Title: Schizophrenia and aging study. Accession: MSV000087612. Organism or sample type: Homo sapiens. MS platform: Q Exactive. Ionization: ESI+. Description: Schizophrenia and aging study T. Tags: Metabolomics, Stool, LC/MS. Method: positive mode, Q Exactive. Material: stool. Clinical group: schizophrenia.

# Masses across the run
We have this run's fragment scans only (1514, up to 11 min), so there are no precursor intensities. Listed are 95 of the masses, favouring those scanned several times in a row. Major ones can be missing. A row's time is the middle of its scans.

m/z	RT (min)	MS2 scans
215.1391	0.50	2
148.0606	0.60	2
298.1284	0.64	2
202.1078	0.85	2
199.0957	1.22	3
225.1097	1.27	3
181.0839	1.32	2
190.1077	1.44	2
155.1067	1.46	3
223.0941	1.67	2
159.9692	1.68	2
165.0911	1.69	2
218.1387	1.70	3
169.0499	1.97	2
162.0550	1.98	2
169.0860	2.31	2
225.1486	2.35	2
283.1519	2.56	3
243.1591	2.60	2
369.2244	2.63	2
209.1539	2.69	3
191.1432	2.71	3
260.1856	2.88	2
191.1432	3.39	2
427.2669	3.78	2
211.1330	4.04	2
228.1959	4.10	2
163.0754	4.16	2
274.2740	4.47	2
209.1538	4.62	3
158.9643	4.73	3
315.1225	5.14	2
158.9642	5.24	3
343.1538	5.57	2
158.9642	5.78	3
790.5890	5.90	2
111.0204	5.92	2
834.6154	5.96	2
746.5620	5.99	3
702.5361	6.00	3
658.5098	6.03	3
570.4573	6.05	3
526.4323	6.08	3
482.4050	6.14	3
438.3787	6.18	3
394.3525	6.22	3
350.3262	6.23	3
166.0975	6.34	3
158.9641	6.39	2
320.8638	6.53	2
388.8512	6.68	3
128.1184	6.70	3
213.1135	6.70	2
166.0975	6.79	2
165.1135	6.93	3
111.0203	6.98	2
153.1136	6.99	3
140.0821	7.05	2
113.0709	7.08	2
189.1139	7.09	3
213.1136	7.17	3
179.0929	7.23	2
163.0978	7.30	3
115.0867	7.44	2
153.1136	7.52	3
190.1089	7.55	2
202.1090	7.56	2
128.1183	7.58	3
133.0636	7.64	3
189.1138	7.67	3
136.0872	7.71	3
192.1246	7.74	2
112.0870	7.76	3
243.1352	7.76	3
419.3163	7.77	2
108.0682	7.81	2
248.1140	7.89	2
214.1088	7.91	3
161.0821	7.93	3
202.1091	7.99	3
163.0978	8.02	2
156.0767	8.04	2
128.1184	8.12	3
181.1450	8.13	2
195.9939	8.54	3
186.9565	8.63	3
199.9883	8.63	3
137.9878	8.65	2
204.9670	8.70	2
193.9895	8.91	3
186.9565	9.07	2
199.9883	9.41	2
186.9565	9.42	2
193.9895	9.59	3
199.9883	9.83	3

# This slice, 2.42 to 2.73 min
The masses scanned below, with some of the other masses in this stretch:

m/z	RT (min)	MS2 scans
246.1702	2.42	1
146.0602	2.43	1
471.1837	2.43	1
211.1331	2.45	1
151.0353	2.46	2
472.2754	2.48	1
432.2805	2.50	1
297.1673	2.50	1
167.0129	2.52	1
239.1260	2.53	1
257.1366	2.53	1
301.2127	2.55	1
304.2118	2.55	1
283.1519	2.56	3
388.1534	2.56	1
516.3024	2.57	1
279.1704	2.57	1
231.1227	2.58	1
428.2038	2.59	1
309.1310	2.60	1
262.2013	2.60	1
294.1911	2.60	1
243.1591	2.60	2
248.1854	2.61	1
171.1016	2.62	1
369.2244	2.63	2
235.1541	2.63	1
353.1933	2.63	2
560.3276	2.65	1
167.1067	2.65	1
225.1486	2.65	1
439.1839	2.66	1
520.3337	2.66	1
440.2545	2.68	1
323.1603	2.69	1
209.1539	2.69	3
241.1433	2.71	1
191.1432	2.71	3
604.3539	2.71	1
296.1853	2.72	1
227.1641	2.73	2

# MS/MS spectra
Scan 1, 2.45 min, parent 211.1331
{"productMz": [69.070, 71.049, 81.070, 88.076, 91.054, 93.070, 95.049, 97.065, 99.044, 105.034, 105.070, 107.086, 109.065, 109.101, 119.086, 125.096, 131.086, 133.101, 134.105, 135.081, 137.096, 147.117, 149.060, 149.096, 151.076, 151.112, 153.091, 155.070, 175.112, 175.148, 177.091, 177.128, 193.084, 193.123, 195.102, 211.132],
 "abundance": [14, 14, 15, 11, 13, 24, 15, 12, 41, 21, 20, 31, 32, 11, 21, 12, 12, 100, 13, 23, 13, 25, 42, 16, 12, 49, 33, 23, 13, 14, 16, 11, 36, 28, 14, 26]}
Likely formula C12H18O3 ([M+H]+, ion C12H19O3+).
Annotated peaks:
m/z 69.070 C5H9+
m/z 71.049 C4H7O+
m/z 81.070 C6H9+
m/z 91.054 C7H7+
m/z 93.070 C7H9+
m/z 95.049 C6H7O+
m/z 97.065 C6H9O+
m/z 99.044 C5H7O2+
m/z 105.034 C7H5O+
m/z 105.070 C8H9+
m/z 107.086 C8H11+
m/z 109.065 C7H9O+
m/z 109.101 C8H13+
m/z 119.086 C9H11+
m/z 125.096 C8H13O+
m/z 131.086 C10H11+
m/z 133.101 C10H13+
m/z 135.081 C9H11O+
m/z 137.096 C9H13O+
m/z 147.117 C11H15+
m/z 149.060 C9H9O2+
m/z 149.096 C10H13O+
m/z 151.076 C9H11O2+
m/z 151.112 C10H15O+
m/z 153.091 C9H13O2+
m/z 155.070 C8H11O3+
m/z 175.112 C12H15O+
m/z 177.091 C11H13O2+
m/z 193.123 C12H17O2+
m/z 195.102 C11H15O3+
m/z 211.132 C12H19O3+ precursor

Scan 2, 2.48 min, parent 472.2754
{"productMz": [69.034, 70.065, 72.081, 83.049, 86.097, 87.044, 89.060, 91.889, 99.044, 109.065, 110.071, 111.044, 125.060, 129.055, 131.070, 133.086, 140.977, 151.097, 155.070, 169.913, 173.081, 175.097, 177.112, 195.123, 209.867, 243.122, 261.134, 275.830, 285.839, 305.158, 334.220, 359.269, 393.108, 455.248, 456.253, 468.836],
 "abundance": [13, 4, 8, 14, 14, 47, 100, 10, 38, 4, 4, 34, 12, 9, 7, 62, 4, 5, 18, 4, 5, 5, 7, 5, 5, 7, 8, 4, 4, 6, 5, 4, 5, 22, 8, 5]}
Likely formula C20H38O11 ([M+NH4]+, ion C20H42NO11+).
Annotated peaks:
m/z 69.034 C4H5O+
m/z 83.049 C5H7O+
m/z 87.044 C4H7O2+
m/z 89.060 C4H9O2+
m/z 99.044 C5H7O2+
m/z 109.065 C7H9O+
m/z 111.044 C6H7O2+
m/z 125.060 C7H9O2+
m/z 129.055 C6H9O3+
m/z 131.070 C6H11O3+
m/z 133.086 C6H13O3+
m/z 151.097 C6H15O4+
m/z 155.070 C8H11O3+
m/z 173.081 C8H13O4+
m/z 175.097 C8H15O4+
m/z 177.112 C8H17O4+
m/z 195.123 C8H19O5+
m/z 243.122 C12H19O5+
m/z 455.248 C20H39O11+
Ranked candidates for C20H38O11 [M+NH4]+:
OCCOCCOCCOCCOC1COC2C(OCCOCCOCCO)COC12 (in silico): 0.12
OCCOCCOCCOCCOC=COC=COCCOCCOCCOCCO (in silico): 0.03
other: 0.85

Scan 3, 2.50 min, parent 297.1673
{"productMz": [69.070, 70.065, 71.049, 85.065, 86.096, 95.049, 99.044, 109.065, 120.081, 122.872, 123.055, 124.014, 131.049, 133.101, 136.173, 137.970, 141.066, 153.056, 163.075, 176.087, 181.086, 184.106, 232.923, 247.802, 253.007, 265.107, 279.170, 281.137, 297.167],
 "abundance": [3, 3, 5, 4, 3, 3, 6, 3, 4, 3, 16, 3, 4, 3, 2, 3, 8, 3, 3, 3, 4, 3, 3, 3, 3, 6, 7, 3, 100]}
Fragments with one fitting formula: 133.101 C10H13+, 123.055 C6H7N2O+, 120.081 C8H10N+, 99.044 C5H7O2+, 95.049 C6H7O+, 86.096 C5H12N+, 85.065 C5H9O+, 71.049 C4H7O+, 70.065 C4H8N+, 69.070 C5H9+.

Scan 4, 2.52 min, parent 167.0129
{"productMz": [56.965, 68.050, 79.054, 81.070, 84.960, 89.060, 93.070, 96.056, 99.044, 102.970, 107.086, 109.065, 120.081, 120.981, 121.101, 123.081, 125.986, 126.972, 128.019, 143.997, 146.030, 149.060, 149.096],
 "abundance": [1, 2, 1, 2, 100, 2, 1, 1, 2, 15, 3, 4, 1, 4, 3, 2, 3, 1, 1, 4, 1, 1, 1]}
Reads as inorganic or metal-containing ion.

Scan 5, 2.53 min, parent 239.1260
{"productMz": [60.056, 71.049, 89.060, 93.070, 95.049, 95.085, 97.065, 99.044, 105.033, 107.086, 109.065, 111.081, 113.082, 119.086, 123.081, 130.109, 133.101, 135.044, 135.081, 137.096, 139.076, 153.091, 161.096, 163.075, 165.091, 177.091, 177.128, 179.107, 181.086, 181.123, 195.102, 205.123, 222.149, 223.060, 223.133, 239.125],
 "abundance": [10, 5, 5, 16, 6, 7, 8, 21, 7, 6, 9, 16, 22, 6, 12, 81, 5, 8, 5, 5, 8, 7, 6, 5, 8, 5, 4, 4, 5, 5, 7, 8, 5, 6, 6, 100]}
Best ion formula, uncertain: C11H20NaO4+. A better scan would help confirm this.

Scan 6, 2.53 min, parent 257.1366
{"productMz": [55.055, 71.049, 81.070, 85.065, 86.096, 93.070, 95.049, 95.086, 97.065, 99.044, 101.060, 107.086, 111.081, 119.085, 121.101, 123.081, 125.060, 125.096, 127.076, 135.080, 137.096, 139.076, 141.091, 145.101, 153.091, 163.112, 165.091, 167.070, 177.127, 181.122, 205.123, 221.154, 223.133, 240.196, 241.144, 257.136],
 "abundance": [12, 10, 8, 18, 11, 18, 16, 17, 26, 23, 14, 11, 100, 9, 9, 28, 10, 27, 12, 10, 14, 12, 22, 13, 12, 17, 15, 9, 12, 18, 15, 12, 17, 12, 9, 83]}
Fragments with one fitting formula: 165.091 C10H13O2+, 163.112 C11H15O+, 145.101 C11H13+, 141.091 C8H13O2+, 137.096 C9H13O+, 135.080 C9H11O+, 127.076 C7H11O2+, 125.096 C8H13O+, 123.081 C8H11O+, 121.101 C9H13+, 119.085 C9H11+, 111.081 C7H11O+, 107.086 C8H11+, 101.060 C5H9O2+, 99.044 C5H7O2+, 97.065 C6H9O+, 95.086 C7H11+, 95.049 C6H7O+, 93.070 C7H9+, 86.096 C5H12N+, 85.065 C5H9O+, 81.070 C6H9+, 71.049 C4H7O+, 55.055 C4H7+.

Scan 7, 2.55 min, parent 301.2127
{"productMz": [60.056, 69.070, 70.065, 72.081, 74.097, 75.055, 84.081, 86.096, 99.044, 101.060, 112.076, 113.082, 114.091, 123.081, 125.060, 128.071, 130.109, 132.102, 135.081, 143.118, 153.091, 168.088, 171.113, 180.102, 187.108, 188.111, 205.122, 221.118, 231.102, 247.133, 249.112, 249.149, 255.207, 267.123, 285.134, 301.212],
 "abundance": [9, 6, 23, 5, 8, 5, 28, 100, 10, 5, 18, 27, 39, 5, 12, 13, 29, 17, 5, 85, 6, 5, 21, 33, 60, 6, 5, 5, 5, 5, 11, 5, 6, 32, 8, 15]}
Likely formula C15H28N2O4 ([M+H]+, ion C15H29N2O4+). Likely class: Carboxylic acids and derivatives.
Annotated peaks:
m/z 69.070 C5H9+
m/z 70.065 C4H8N+
m/z 72.081 C4H10N+
m/z 74.097 C4H12N+
m/z 75.055 C2H7N2O+
m/z 84.081 C5H10N+
m/z 86.096 C5H12N+
m/z 99.044 C5H7O2+
m/z 101.060 C5H9O2+
m/z 112.076 C6H10NO+
m/z 114.091 C6H12NO+
m/z 123.081 C8H11O+
m/z 125.060 C7H9O2+
m/z 128.071 C6H10NO2+
m/z 132.102 C6H14NO2+
m/z 135.081 C9H11O+
m/z 143.118 C7H15N2O+
m/z 153.091 C9H13O2+
m/z 171.113 C8H15N2O2+
m/z 187.108 C8H15N2O3+
m/z 205.122 C13H17O2+
m/z 255.207 C14H27N2O2+
m/z 301.212 C15H29N2O4+ precursor

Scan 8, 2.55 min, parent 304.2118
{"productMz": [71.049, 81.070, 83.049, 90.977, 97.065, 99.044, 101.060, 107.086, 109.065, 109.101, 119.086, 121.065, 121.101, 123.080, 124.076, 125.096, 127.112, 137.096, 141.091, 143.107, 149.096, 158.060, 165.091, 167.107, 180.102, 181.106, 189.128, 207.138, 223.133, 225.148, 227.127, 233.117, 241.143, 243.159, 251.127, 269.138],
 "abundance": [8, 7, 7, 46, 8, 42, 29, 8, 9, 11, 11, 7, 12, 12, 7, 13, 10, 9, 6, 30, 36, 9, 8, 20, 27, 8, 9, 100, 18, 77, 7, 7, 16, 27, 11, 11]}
Likely formula C15H26O5 ([M+NH4]+, ion C15H30NO5+). A better scan would help confirm this.
Annotated peaks:
m/z 71.049 C4H7O+
m/z 81.070 C6H9+
m/z 83.049 C5H7O+
m/z 97.065 C6H9O+
m/z 99.044 C5H7O2+
m/z 101.060 C5H9O2+
m/z 107.086 C8H11+
m/z 109.065 C7H9O+
m/z 109.101 C8H13+
m/z 119.086 C9H11+
m/z 121.065 C8H9O+
m/z 121.101 C9H13+
m/z 123.080 C8H11O+
m/z 125.096 C8H13O+
m/z 127.112 C8H15O+
m/z 137.096 C9H13O+
m/z 141.091 C8H13O2+
m/z 143.107 C8H15O2+
m/z 149.096 C10H13O+
m/z 165.091 C10H13O2+
m/z 167.107 C10H15O2+
m/z 189.128 C13H17O+
m/z 207.138 C13H19O2+
m/z 223.133 C13H19O3+
m/z 225.148 C13H21O3+
m/z 227.127 C12H19O4+
m/z 241.143 C13H21O4+
m/z 243.159 C13H23O4+

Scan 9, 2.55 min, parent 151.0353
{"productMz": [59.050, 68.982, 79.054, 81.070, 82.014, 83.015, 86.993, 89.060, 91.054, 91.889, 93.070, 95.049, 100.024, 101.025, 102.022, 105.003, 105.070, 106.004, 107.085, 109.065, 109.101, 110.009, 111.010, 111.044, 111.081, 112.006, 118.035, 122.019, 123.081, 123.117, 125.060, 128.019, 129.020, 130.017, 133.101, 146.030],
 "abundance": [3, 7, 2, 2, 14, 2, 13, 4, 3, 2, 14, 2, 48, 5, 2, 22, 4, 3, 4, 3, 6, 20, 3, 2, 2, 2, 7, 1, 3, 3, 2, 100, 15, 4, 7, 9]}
Probably not a sample metabolite as such: magnesium adduct ion, MgC5H7N2O2+.

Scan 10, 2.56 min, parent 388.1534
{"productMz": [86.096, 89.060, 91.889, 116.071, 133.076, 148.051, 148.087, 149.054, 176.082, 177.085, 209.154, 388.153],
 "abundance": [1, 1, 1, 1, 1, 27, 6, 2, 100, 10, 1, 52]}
[M+H]+ of C19H22ClN5O2; best candidate, uncertain: 4'-hydroxytrazodone, O=c1n(CCCN2CCN(c3ccc(O)c(Cl)c3)CC2)nc2ccccn12. Likely class: Diazinanes.
Annotated peaks:
m/z 148.051 C7H6N3O+
m/z 148.087 C8H10N3+
m/z 176.082 C9H10N3O+
m/z 388.153 C19H23ClN5O2+ precursor
Ranked candidates for C19H22ClN5O2 [M+H]+:
4'-hydroxytrazodone, O=c1n(CCCN2CCN(c3ccc(O)c(Cl)c3)CC2)nc2ccccn12: 0.63
O=c1n(CCC[N+]2([O-])CCN(c3cccc(Cl)c3)CC2)nc2ccccn12: 0.04
other: 0.33

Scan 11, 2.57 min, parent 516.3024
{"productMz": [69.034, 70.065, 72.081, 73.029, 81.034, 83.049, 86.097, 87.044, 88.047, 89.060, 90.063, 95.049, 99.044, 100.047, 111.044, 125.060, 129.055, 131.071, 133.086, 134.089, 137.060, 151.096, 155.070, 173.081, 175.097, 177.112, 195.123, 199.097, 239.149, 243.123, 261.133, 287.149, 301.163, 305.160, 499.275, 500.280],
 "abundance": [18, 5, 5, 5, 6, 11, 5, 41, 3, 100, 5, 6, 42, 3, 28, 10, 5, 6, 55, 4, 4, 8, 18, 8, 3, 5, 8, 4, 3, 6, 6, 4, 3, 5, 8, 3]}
Best ion formula, uncertain: C22H46NO12+.
Annotated peaks:
m/z 69.034 C4H5O+
m/z 73.029 C3H5O2+
m/z 81.034 C5H5O+
m/z 83.049 C5H7O+
m/z 87.044 C4H7O2+
m/z 89.060 C4H9O2+
m/z 95.049 C6H7O+
m/z 99.044 C5H7O2+
m/z 111.044 C6H7O2+
m/z 125.060 C7H9O2+
m/z 129.055 C6H9O3+
m/z 131.071 C6H11O3+
m/z 133.086 C6H13O3+
m/z 151.096 C6H15O4+
m/z 155.070 C8H11O3+
m/z 173.081 C8H13O4+
m/z 177.112 C8H17O4+
m/z 195.123 C8H19O5+
m/z 199.097 C10H15O4+
m/z 243.123 C12H19O5+
m/z 261.133 C12H21O6+
m/z 499.275 C22H43O12+
Ranked candidates for C22H42O12 [M+NH4]+:
OCCOCCOCCOCCOC1COC2C(OCCOCCOCCOCCO)COC12: 0.28
O=C(CCCCC(=O)OCCOCCOCCOCCO)OCCOCCOCCOCCO: 0.06
OCCOCCOCCOCCOCCOC1COC2C(OCCOCCOCCO)COC12 (in silico): 0.03
other: 0.63

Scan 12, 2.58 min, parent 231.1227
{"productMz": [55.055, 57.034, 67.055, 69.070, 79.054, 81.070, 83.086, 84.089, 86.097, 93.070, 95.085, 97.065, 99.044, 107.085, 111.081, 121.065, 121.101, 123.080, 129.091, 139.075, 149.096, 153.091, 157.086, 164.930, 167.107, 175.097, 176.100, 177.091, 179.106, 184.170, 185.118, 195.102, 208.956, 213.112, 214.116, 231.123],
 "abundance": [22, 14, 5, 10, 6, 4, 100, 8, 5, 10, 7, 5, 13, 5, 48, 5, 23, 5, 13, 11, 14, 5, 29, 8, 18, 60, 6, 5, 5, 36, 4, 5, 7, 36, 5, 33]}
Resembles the [M+H]+ spectrum of Suberyl glycine (O=C(O)CCCCCCC(=O)NCC(=O)O, m/z 232.1179); the precursor differs by +CH -N. That gives C11H18O5 ([M+H]+). The scaffold is a hypothesis.
Annotated peaks:
m/z 55.055 C4H7+
m/z 67.055 C5H7+
m/z 69.070 C5H9+
m/z 79.054 C6H7+
m/z 81.070 C6H9+
m/z 83.086 C6H11+
m/z 93.070 C7H9+
m/z 95.085 C7H11+
m/z 97.065 C6H9O+
m/z 111.081 C7H11O+
m/z 121.065 C8H9O+
m/z 123.080 C8H11O+
m/z 129.091 C7H13O2+
m/z 139.075 C8H11O2+
m/z 149.096 C10H13O+
m/z 157.086 C8H13O3+
m/z 167.107 C10H15O2+
m/z 175.097 C8H15O4+
m/z 185.118 C10H17O3+
m/z 195.102 C11H15O3+
m/z 213.112 C11H17O4+
m/z 231.123 C11H19O5+ precursor

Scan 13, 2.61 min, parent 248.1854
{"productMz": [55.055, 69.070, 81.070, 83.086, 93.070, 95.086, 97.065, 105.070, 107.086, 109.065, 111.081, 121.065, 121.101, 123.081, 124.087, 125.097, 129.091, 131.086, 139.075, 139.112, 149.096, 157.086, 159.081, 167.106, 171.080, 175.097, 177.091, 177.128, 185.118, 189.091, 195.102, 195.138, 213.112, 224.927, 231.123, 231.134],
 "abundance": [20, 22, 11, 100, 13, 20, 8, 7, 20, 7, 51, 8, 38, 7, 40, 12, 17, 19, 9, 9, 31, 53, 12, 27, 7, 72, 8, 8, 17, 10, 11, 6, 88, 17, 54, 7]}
Likely formula C12H22O4 ([M+NH4]+, ion C12H26NO4+).
Annotated peaks:
m/z 55.055 C4H7+
m/z 69.070 C5H9+
m/z 81.070 C6H9+
m/z 83.086 C6H11+
m/z 93.070 C7H9+
m/z 95.086 C7H11+
m/z 97.065 C6H9O+
m/z 105.070 C8H9+
m/z 107.086 C8H11+
m/z 109.065 C7H9O+
m/z 111.081 C7H11O+
m/z 121.065 C8H9O+
m/z 121.101 C9H13+
m/z 123.081 C8H11O+
m/z 125.097 C8H13O+
m/z 129.091 C7H13O2+
m/z 131.086 C10H11+
m/z 139.112 C9H15O+
m/z 149.096 C10H13O+
m/z 167.106 C10H15O2+
m/z 175.097 C8H15O4+
m/z 177.128 C12H17O+
m/z 185.118 C10H17O3+
m/z 195.138 C12H19O2+

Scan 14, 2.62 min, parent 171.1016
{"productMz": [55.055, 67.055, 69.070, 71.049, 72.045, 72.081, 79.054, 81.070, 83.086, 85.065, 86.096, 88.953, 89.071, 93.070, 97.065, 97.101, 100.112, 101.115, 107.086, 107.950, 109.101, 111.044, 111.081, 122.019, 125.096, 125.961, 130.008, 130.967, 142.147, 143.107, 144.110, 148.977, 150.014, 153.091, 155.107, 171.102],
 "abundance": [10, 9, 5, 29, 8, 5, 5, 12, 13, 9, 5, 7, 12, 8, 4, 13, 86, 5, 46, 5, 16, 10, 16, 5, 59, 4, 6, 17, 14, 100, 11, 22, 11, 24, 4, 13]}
Likely formula C9H14O3 ([M+H]+, ion C9H15O3+).
Annotated peaks:
m/z 55.055 C4H7+
m/z 67.055 C5H7+
m/z 69.070 C5H9+
m/z 71.049 C4H7O+
m/z 79.054 C6H7+
m/z 81.070 C6H9+
m/z 83.086 C6H11+
m/z 85.065 C5H9O+
m/z 93.070 C7H9+
m/z 97.065 C6H9O+
m/z 97.101 C7H13+
m/z 107.086 C8H11+
m/z 109.101 C8H13+
m/z 111.044 C6H7O2+
m/z 111.081 C7H11O+
m/z 125.096 C8H13O+
m/z 143.107 C8H15O2+
m/z 153.091 C9H13O2+
m/z 171.102 C9H15O3+ precursor

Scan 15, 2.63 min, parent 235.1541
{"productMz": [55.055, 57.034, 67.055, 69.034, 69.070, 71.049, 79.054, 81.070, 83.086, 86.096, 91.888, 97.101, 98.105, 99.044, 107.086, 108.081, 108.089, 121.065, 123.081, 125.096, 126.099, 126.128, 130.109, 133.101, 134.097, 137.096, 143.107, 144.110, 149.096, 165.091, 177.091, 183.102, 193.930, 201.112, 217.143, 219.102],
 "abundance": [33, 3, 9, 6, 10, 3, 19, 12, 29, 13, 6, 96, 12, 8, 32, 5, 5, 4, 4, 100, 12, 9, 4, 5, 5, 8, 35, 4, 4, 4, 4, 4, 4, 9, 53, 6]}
Level 4: C11H22O5 | [M+H]+.
Annotated peaks:
m/z 55.055 C4H7+
m/z 67.055 C5H7+
m/z 69.034 C4H5O+
m/z 69.070 C5H9+
m/z 79.054 C6H7+
m/z 81.070 C6H9+
m/z 83.086 C6H11+
m/z 97.101 C7H13+
m/z 99.044 C5H7O2+
m/z 107.086 C8H11+
m/z 125.096 C8H13O+
m/z 133.101 C10H13+
m/z 137.096 C9H13O+
m/z 143.107 C8H15O2+
m/z 165.091 C10H13O2+
m/z 183.102 C10H15O3+
m/z 201.112 C10H17O4+
m/z 217.143 C11H21O4+

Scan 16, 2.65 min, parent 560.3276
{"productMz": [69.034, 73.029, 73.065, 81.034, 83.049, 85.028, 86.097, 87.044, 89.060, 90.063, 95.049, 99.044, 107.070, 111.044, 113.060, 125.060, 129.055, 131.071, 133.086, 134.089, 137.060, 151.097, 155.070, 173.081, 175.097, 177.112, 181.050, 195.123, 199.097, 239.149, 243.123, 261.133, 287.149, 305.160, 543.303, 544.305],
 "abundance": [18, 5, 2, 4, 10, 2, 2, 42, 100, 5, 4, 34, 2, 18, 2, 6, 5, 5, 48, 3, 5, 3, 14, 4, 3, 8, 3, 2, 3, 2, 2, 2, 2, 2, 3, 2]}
Likely formula C24H46O13 ([M+NH4]+, ion C24H50NO13+).
Annotated peaks:
m/z 69.034 C4H5O+
m/z 73.029 C3H5O2+
m/z 83.049 C5H7O+
m/z 87.044 C4H7O2+
m/z 89.060 C4H9O2+
m/z 99.044 C5H7O2+
m/z 111.044 C6H7O2+
m/z 125.060 C7H9O2+
m/z 129.055 C6H9O3+
m/z 131.071 C6H11O3+
m/z 133.086 C6H13O3+
m/z 137.060 C8H9O2+
m/z 155.070 C8H11O3+
m/z 173.081 C8H13O4+
m/z 177.112 C8H17O4+

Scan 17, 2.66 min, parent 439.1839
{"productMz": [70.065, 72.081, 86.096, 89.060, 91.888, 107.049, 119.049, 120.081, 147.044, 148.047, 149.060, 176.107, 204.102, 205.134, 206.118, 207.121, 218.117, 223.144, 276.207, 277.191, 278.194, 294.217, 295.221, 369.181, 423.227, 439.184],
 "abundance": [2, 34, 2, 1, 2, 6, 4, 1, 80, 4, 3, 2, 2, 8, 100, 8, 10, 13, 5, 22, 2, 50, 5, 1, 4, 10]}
Likely formula C22H28N2O6 ([M+Na]+, ion C22H28N2NaO6+). Likely class: Phenols. Another ion of the same compound would help confirm this.
Annotated peaks:
m/z 72.081 C4H10N+
m/z 107.049 C7H7O+
m/z 119.049 C8H7O+
m/z 147.044 C9H7O2+
m/z 205.134 C12H17N2O+
m/z 206.118 C12H16NO2+
m/z 218.117 C13H16NO2+
m/z 223.144 C12H19N2O2+
m/z 277.191 C16H25N2O2+
m/z 439.184 C22H28N2NaO6+ precursor

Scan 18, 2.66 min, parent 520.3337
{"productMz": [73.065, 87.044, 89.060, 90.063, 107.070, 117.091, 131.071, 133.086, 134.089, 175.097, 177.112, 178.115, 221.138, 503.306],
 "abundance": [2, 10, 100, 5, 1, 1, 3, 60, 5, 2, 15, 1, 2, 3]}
[M+NH4]+, C22H46O12, OCCOCCOCCOCCOCCOCCOCCOCCOCCOCCOCCO, undecaethylene glycol [level 2]. Class: Organic oxygen compounds / Organooxygen compounds.
Annotated peaks:
m/z 73.065 C4H9O+
m/z 87.044 C4H7O2+
m/z 89.060 C4H9O2+ (piece *CCOCCO)
m/z 131.071 C6H11O3+
m/z 133.086 C6H13O3+ (piece *CCOCCOCCO)
m/z 175.097 C8H15O4+
m/z 177.112 C8H17O4+ (piece *CCOCCOCCOCCO)
m/z 221.138 C10H21O5+ (piece *CCOCCOCCOCCOCCO)
m/z 503.306 C22H47O12+

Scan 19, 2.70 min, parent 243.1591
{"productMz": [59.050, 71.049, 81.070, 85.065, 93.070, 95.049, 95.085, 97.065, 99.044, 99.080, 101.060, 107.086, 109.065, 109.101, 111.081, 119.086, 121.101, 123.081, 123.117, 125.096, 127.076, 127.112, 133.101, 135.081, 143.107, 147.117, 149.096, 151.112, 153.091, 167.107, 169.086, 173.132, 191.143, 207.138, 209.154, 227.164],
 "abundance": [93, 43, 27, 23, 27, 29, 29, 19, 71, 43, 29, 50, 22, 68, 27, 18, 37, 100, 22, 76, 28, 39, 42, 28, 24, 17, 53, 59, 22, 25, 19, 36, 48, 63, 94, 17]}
Likely formula C13H22O4 ([M+H]+, ion C13H23O4+).
Annotated peaks:
m/z 59.050 C3H7O+
m/z 71.049 C4H7O+
m/z 81.070 C6H9+
m/z 85.065 C5H9O+
m/z 93.070 C7H9+
m/z 95.049 C6H7O+
m/z 95.085 C7H11+
m/z 97.065 C6H9O+
m/z 99.044 C5H7O2+
m/z 99.080 C6H11O+
m/z 101.060 C5H9O2+
m/z 107.086 C8H11+
m/z 109.065 C7H9O+
m/z 109.101 C8H13+
m/z 111.081 C7H11O+
m/z 119.086 C9H11+
m/z 121.101 C9H13+
m/z 123.081 C8H11O+
m/z 123.117 C9H15+
m/z 125.096 C8H13O+
m/z 127.076 C7H11O2+
m/z 127.112 C8H15O+
m/z 133.101 C10H13+
m/z 143.107 C8H15O2+
m/z 147.117 C11H15+
m/z 149.096 C10H13O+
m/z 151.112 C10H15O+
m/z 153.091 C9H13O2+
m/z 167.107 C10H15O2+
m/z 169.086 C9H13O3+
m/z 207.138 C13H19O2+
Ranked candidates for C13H22O4 [M+H]+:
CC1(C)OC2(C)CCC1(O)OC21CCCCO1: 0.11
CC12CCC3(OO1)C(C)(C)CCC(O)C3(C)O2: 0.07
CC(C=CC12OC1(C)CC(O)CC2(C)C)OO (in silico): 0.05
other: 0.77

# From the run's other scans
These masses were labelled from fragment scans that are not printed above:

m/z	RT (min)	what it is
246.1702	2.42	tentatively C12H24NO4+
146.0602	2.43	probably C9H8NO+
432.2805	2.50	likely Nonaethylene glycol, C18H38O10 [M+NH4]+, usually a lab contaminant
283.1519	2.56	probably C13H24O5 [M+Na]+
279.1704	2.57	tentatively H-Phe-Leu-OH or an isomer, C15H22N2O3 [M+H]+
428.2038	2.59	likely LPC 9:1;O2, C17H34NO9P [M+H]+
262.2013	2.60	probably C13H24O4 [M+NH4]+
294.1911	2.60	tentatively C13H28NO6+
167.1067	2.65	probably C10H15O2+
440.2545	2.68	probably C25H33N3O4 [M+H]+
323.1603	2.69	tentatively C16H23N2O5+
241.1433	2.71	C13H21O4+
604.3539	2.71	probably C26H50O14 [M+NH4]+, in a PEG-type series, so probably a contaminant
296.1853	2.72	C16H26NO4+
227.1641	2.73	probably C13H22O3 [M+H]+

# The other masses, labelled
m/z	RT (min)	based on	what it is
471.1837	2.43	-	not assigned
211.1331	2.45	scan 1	probably C12H18O3 [M+H]+
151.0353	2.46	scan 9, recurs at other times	probably a magnesium adduct ion (perhaps background, or a peak's tail)
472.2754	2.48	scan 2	probably C20H38O11 [M+NH4]+, in a PEG-type series, so probably a contaminant
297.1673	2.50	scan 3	not assigned
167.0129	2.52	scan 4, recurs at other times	probably an inorganic or metal-containing ion (perhaps background, or a peak's tail)
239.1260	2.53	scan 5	tentatively C11H20NaO4+
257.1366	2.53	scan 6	not assigned
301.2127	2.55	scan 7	probably C15H28N2O4 [M+H]+
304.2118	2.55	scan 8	probably C15H26O5 [M+NH4]+
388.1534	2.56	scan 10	tentatively 4'-hydroxytrazodone, C19H22ClN5O2 [M+H]+
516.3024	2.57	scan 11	tentatively C22H46NO12+, in a PEG-type series, so probably a contaminant
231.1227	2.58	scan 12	probably C11H18O5 [M+H]+
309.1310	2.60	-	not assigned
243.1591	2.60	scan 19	probably C13H22O4 [M+H]+
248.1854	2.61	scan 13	probably C12H22O4 [M+NH4]+
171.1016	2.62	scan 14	probably C9H14O3 [M+H]+
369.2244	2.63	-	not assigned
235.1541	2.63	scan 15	probably C11H22O5 [M+H]+
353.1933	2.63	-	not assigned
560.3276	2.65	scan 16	probably C24H46O13 [M+NH4]+, in a PEG-type series, so probably a contaminant
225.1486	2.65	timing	probably [M+H-H2O]+ of the molecule that gives 243.1591 (C13H22O4)
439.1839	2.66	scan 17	probably C22H28N2O6 [M+Na]+
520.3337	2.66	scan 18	putatively undecaethylene glycol, C22H46O12 [M+NH4]+, usually a lab contaminant
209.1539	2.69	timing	probably [M+H-H2O]+ of the molecule that gives 227.1641 (C13H22O3)
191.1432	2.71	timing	probably [M+H-2H2O]+ of the molecule that gives 227.1641 (C13H22O3)

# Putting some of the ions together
- At 2.60 min, 2 masses probably come from one molecule, C13H22O4: 243.1591 [M+H]+ and 225.1486 [M+H-H2O]+.
- At 2.73 min, 3 masses probably come from one molecule, C13H22O3: 227.1641 [M+H]+, 209.1539 [M+H-H2O]+ and 191.1432 [M+H-2H2O]+.